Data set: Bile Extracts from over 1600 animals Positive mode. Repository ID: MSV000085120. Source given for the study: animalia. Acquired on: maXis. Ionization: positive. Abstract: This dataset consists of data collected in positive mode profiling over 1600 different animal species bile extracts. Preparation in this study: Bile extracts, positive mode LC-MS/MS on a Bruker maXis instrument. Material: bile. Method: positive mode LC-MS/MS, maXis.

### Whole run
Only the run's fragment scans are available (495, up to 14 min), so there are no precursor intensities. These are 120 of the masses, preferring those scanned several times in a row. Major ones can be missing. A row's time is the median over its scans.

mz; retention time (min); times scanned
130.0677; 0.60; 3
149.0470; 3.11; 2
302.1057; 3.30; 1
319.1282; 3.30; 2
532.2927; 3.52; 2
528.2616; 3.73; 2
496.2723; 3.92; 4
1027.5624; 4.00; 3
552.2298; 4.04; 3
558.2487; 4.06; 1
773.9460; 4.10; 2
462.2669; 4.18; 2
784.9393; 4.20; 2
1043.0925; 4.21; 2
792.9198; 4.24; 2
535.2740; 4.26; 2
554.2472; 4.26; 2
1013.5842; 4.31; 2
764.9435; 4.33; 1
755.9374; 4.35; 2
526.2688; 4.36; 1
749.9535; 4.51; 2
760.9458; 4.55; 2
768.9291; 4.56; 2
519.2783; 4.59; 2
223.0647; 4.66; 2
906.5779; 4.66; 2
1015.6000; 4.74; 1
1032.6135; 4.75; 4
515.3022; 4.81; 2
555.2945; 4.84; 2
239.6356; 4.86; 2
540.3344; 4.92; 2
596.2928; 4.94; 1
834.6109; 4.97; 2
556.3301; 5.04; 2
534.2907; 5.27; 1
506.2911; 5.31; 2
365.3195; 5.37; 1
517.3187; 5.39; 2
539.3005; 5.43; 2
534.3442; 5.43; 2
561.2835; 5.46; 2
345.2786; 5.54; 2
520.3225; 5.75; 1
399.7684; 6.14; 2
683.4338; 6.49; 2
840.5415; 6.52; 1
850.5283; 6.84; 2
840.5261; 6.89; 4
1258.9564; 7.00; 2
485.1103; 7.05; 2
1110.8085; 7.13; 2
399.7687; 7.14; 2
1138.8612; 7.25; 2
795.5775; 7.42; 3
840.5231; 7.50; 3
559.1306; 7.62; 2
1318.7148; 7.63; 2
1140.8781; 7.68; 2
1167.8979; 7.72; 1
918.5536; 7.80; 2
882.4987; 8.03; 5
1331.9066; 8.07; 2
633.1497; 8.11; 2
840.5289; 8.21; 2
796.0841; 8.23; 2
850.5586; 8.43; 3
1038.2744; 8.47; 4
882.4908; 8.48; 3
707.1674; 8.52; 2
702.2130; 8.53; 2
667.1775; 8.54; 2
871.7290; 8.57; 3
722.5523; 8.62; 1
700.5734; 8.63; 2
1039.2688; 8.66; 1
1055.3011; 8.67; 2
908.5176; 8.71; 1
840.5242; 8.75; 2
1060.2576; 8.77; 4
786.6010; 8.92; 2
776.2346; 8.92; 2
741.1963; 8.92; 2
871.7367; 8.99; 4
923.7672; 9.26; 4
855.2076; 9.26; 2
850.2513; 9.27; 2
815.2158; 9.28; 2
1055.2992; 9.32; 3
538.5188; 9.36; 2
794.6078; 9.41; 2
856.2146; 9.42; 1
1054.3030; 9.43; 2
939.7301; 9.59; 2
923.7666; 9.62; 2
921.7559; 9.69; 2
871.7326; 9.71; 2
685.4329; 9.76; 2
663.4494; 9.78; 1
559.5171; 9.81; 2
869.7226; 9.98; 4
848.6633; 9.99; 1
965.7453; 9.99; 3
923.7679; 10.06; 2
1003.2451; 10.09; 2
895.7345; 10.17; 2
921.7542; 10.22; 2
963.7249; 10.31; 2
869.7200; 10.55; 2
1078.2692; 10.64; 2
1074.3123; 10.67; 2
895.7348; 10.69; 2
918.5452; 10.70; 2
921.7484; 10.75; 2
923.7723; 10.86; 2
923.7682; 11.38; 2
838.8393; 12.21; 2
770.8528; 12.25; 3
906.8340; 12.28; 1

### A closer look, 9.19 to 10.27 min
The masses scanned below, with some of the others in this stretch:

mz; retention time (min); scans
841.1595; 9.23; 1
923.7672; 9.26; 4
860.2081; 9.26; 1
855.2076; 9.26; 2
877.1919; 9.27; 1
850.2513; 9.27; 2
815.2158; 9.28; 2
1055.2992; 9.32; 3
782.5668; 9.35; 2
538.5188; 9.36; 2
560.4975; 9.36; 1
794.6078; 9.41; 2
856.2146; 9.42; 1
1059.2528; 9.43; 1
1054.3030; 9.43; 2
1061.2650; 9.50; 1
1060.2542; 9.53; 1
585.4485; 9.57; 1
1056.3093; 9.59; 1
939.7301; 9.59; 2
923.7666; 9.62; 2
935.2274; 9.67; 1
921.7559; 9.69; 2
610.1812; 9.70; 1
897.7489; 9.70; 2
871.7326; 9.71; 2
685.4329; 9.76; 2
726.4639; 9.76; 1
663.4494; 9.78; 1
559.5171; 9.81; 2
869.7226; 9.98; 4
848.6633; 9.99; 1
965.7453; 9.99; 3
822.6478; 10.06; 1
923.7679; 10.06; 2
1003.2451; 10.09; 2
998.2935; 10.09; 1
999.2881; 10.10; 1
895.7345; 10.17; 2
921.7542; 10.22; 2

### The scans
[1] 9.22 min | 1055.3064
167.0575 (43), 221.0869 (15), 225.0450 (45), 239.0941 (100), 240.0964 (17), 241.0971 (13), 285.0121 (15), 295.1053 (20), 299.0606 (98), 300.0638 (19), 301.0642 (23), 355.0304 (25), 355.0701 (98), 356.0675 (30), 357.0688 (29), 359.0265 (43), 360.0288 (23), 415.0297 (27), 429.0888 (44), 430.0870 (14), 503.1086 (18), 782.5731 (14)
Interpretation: Reads as siloxane background ion.

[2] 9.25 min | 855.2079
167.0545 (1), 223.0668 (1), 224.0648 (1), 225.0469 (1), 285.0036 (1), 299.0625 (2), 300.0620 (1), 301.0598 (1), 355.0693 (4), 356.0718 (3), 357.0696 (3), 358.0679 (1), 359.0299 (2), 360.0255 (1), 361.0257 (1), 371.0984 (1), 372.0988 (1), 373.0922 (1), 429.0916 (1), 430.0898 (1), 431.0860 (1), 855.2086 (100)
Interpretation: Ion formula probably C42H40NaO18+. A better scan would help confirm this.
Peak formulas, by exact mass: 855.2086 = C42H40NaO18+ (precursor); 373.0922 = C19H17O8+; 372.0988 = C23H16O5+•; 371.0984 = C16H19O10+; 358.0679 = C18H14O8+•; 300.0620 = C16H12O6+•; 167.0545 = C5H11O6+

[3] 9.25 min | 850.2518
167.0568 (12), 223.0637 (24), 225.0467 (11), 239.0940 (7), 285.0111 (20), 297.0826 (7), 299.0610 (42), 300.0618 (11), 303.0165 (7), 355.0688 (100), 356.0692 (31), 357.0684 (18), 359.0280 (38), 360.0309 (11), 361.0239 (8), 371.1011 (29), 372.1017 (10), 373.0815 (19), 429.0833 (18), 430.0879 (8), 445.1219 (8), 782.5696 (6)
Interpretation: Reads as siloxane background ion.

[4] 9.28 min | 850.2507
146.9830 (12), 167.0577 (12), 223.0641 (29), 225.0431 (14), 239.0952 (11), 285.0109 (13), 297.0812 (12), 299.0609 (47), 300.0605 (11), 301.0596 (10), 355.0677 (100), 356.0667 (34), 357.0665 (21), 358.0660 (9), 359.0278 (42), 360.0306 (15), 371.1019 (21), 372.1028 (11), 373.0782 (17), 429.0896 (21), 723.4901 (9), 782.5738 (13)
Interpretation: Reads as siloxane background ion.

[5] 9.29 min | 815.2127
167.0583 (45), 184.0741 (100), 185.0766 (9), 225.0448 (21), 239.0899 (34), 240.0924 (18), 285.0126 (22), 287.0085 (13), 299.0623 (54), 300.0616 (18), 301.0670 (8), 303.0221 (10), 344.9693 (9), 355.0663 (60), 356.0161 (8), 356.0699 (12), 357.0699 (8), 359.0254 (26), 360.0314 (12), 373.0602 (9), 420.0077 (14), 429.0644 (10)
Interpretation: Reads as siloxane background ion. A better scan would help confirm this.

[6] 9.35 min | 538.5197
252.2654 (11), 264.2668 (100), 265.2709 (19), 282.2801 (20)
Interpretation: ceramide; Cer 18:1;O2/16:0; C34H67NO3; [M+H]+.
Peak formulas, by exact mass: 282.2801 = C18H36NO+; 264.2668 = C18H34N+

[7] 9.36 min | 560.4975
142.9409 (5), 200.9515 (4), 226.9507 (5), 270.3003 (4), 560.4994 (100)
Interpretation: Comes out with scan 6, and together they fit one molecule, C34H67NO3, as [M+H]+ there and [M+Na]+ here. Without that clue: Reads as inorganic or metal-containing ion. A better scan would help confirm this.

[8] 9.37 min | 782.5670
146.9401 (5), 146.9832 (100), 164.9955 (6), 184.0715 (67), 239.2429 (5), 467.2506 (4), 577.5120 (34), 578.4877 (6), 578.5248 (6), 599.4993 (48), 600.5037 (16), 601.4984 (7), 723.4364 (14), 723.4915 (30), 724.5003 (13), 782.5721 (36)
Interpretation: C42H82NNaO8P+; most likely C42H82NO8P as [M+Na]+. No structure assigned.
Peak formulas, by exact mass: 782.5721 = C42H82NNaO8P+ (precursor); 723.4915 = C39H73NaO8P+ (C3H9N lost); 601.4984 = C35H70O5P+; 578.4877 = C32H69NO5P+; 467.2506 = C23H41NaO6P+; 164.9955 = C4H6O5P+; 146.9832 = C4H4O4P+

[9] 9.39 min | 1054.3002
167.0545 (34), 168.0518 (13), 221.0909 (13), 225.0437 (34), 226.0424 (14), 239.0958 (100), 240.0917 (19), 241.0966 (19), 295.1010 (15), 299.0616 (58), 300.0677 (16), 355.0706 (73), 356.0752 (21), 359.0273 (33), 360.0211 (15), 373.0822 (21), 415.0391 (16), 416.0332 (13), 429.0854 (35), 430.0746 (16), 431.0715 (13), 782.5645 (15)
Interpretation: Reads as siloxane background ion.

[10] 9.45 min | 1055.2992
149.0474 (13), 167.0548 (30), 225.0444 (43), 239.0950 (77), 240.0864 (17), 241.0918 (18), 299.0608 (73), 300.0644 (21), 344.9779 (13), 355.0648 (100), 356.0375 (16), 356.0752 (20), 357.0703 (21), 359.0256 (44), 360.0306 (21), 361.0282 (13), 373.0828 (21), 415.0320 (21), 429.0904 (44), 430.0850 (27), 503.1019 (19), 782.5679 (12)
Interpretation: Reads as siloxane background ion.

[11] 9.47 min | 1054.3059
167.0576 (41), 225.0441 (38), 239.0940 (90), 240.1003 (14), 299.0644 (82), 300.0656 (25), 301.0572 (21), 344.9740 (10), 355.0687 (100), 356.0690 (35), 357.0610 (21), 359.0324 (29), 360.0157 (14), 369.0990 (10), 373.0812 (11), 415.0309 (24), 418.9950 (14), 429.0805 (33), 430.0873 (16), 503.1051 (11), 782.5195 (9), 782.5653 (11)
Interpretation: Reads as siloxane background ion.

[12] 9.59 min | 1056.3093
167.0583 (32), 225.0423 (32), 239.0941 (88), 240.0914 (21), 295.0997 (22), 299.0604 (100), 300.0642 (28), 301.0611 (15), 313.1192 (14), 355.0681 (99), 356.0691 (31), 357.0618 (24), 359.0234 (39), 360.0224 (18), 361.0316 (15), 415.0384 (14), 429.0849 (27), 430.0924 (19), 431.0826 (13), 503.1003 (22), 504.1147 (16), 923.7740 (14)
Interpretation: Reads as siloxane background ion.

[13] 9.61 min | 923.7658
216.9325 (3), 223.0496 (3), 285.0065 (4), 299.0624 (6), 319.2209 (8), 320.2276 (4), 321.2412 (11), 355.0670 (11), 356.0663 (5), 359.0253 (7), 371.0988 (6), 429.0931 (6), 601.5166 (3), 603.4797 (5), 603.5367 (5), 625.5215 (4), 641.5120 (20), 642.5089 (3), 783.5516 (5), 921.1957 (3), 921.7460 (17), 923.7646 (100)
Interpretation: Reads as siloxane background ion. A better scan would help confirm this.

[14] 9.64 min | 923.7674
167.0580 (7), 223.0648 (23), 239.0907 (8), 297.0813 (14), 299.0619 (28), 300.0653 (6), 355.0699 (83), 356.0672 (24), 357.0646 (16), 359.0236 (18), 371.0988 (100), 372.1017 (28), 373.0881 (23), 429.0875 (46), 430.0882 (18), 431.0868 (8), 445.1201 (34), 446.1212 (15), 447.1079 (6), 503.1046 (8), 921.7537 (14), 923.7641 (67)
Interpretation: Reads as siloxane background ion.

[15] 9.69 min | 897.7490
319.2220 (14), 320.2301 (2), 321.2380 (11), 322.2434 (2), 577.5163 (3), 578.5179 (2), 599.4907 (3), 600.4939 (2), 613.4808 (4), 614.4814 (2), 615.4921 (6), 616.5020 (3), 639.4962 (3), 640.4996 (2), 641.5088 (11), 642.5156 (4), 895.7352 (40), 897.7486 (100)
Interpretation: Ion formula probably C55H102NaO7+.
Peak formulas, by exact mass: 897.7486 = C55H102NaO7+ (precursor); 641.5088 = C39H70NaO5+; 639.4962 = C39H68NaO5+; 615.4921 = C37H68NaO5+; 613.4808 = C37H66NaO5+; 599.4907 = C35H67O7+; 321.2380 = C18H34NaO3+; 319.2220 = C18H32NaO3+

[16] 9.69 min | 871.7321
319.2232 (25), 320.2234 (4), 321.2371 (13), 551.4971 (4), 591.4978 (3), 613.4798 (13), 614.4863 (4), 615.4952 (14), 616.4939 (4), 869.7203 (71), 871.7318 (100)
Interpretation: Ion formula probably C53H100NaO7+.

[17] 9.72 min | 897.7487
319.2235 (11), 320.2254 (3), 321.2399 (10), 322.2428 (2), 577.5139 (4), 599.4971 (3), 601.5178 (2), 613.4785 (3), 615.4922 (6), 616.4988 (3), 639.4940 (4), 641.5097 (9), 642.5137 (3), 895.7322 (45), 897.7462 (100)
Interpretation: Ion formula probably C55H102NaO7+.

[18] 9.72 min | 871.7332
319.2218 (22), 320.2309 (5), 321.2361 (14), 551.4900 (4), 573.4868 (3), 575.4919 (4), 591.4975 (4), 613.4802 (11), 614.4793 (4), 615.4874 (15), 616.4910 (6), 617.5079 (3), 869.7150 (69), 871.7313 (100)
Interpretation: Ion formula probably C53H100NaO7+.

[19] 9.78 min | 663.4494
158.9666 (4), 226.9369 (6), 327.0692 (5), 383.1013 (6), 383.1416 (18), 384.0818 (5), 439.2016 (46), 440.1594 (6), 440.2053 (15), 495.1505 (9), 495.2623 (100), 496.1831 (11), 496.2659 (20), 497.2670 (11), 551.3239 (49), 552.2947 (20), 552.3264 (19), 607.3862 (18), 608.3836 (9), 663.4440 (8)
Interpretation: C42H64O4P+; most likely C42H63O4P as [M+H]+. No structure assigned. A better scan would help confirm this.
Structure candidates for C42H63O4P [M+H]+, most likely first: Tris(2,4-di-tert-butylphenyl)phosphate, CC(C)(C)c1ccc(OP(=O)(Oc2ccc(C(C)(C)C)cc2C(C)(C)C)Oc2ccc(C(C)(C)C)cc2C(C)(C)C)c(C(C)(C)C)c1 (38%); none of these (62%)
Peak formulas, by exact mass: 495.2623 = C30H40O4P+; 439.2016 = C26H32O4P+; 383.1416 = C22H24O4P+

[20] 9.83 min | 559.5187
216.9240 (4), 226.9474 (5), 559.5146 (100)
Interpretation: Reads as inorganic or metal-containing ion. A better scan would help confirm this.

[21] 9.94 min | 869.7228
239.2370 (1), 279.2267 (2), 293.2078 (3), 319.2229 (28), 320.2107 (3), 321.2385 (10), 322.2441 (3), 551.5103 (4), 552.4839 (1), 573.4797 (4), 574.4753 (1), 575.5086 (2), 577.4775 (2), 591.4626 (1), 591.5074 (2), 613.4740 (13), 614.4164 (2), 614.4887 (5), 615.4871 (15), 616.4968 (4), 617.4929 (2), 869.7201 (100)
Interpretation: Ion formula probably C53H98NaO7+. This spectrum alone may not be enough to confirm it.
Peak formulas, by exact mass: 869.7201 = C53H98NaO7+ (precursor); 614.4887 = C37H67NaO5+•; 591.5074 = C39H68NaO2+; 591.4626 = C36H63O6+; 577.4775 = C34H66NaO5+; 321.2385 = C18H34NaO3+; 319.2229 = C18H32NaO3+; 293.2078 = C16H30NaO3+; 239.2370 = C16H31O+

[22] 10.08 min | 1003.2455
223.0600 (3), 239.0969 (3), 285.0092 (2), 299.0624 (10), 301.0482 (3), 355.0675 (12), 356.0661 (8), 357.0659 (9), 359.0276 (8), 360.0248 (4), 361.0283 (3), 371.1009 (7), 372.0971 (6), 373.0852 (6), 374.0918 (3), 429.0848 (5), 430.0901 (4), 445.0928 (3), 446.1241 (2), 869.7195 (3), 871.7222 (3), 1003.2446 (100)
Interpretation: Reads as siloxane background ion.

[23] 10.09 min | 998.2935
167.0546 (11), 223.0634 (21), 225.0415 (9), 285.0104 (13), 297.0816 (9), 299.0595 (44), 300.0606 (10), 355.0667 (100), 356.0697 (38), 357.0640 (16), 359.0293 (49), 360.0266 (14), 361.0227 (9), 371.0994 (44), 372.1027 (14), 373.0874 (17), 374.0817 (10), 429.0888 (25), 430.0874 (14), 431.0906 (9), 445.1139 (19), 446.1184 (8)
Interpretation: Reads as siloxane background ion.

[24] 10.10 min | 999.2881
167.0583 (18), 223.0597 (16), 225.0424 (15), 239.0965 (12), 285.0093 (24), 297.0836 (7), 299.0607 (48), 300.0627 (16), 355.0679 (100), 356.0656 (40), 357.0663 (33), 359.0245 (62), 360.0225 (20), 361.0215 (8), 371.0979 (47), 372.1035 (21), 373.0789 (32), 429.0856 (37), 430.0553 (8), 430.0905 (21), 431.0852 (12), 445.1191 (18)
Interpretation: Reads as siloxane background ion.

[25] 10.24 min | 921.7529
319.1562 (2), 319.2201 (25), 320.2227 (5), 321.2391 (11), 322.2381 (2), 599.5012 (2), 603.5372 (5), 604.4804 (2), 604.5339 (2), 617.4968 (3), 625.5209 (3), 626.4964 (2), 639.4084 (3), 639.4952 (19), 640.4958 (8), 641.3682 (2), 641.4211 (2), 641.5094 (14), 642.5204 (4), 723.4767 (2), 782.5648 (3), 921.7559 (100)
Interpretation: Ion formula probably C57H102NaO7+. This spectrum alone may not be enough to confirm it.
Peak formulas, by exact mass: 921.7559 = C57H102NaO7+ (precursor); 625.5209 = C41H69O4+; 603.5372 = C39H71O4+; 321.2391 = C18H34NaO3+

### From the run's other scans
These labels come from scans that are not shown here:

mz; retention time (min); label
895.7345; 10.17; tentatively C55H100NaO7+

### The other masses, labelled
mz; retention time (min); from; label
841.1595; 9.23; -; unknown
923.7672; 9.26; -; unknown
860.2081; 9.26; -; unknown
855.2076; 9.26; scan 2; tentatively C42H40NaO18+
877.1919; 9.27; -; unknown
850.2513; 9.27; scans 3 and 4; probably a siloxane background ion
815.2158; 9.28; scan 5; probably a siloxane background ion
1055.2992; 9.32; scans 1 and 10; probably a siloxane background ion
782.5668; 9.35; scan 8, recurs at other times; probably C42H82NO8P [M+Na]+ (perhaps background, or a peak's tail)
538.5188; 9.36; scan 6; Cer 18:1;O2/16:0, C34H67NO3 [M+H]+
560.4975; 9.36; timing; probably [M+Na]+ of the molecule that gives 538.5188 (Cer 18:1;O2/16:0)
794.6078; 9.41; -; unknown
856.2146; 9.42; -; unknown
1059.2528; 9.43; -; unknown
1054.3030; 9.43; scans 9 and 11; probably a siloxane background ion
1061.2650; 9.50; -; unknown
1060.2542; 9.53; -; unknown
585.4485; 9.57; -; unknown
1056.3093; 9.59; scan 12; probably a siloxane background ion
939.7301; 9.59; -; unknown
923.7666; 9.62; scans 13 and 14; probably a siloxane background ion
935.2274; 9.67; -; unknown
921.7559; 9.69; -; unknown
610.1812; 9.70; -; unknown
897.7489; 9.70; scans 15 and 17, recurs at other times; tentatively C55H102NaO7+ (perhaps background, or a peak's tail)
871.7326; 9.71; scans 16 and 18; tentatively C53H100NaO7+
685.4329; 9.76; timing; probably [M+Na]+ of the molecule that gives 663.4494 (C42H63O4P)
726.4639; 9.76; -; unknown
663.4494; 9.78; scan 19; probably C42H63O4P [M+H]+
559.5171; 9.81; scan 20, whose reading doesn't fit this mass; unknown
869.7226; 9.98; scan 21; tentatively C53H98NaO7+
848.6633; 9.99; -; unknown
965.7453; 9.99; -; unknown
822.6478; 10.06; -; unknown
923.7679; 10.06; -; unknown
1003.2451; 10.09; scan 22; probably a siloxane background ion
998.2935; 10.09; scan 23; probably a siloxane background ion
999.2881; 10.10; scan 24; probably a siloxane background ion
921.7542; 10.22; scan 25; tentatively C57H102NaO7+

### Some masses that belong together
- At 9.36 min, 2 masses probably come from one molecule, Cer 18:1;O2/16:0 (C34H67NO3): 538.5188 [M+H]+ and 560.4975 [M+Na]+.
- At 9.78 min, 2 masses probably come from one molecule, C42H63O4P: 663.4494 [M+H]+ and 685.4329 [M+Na]+.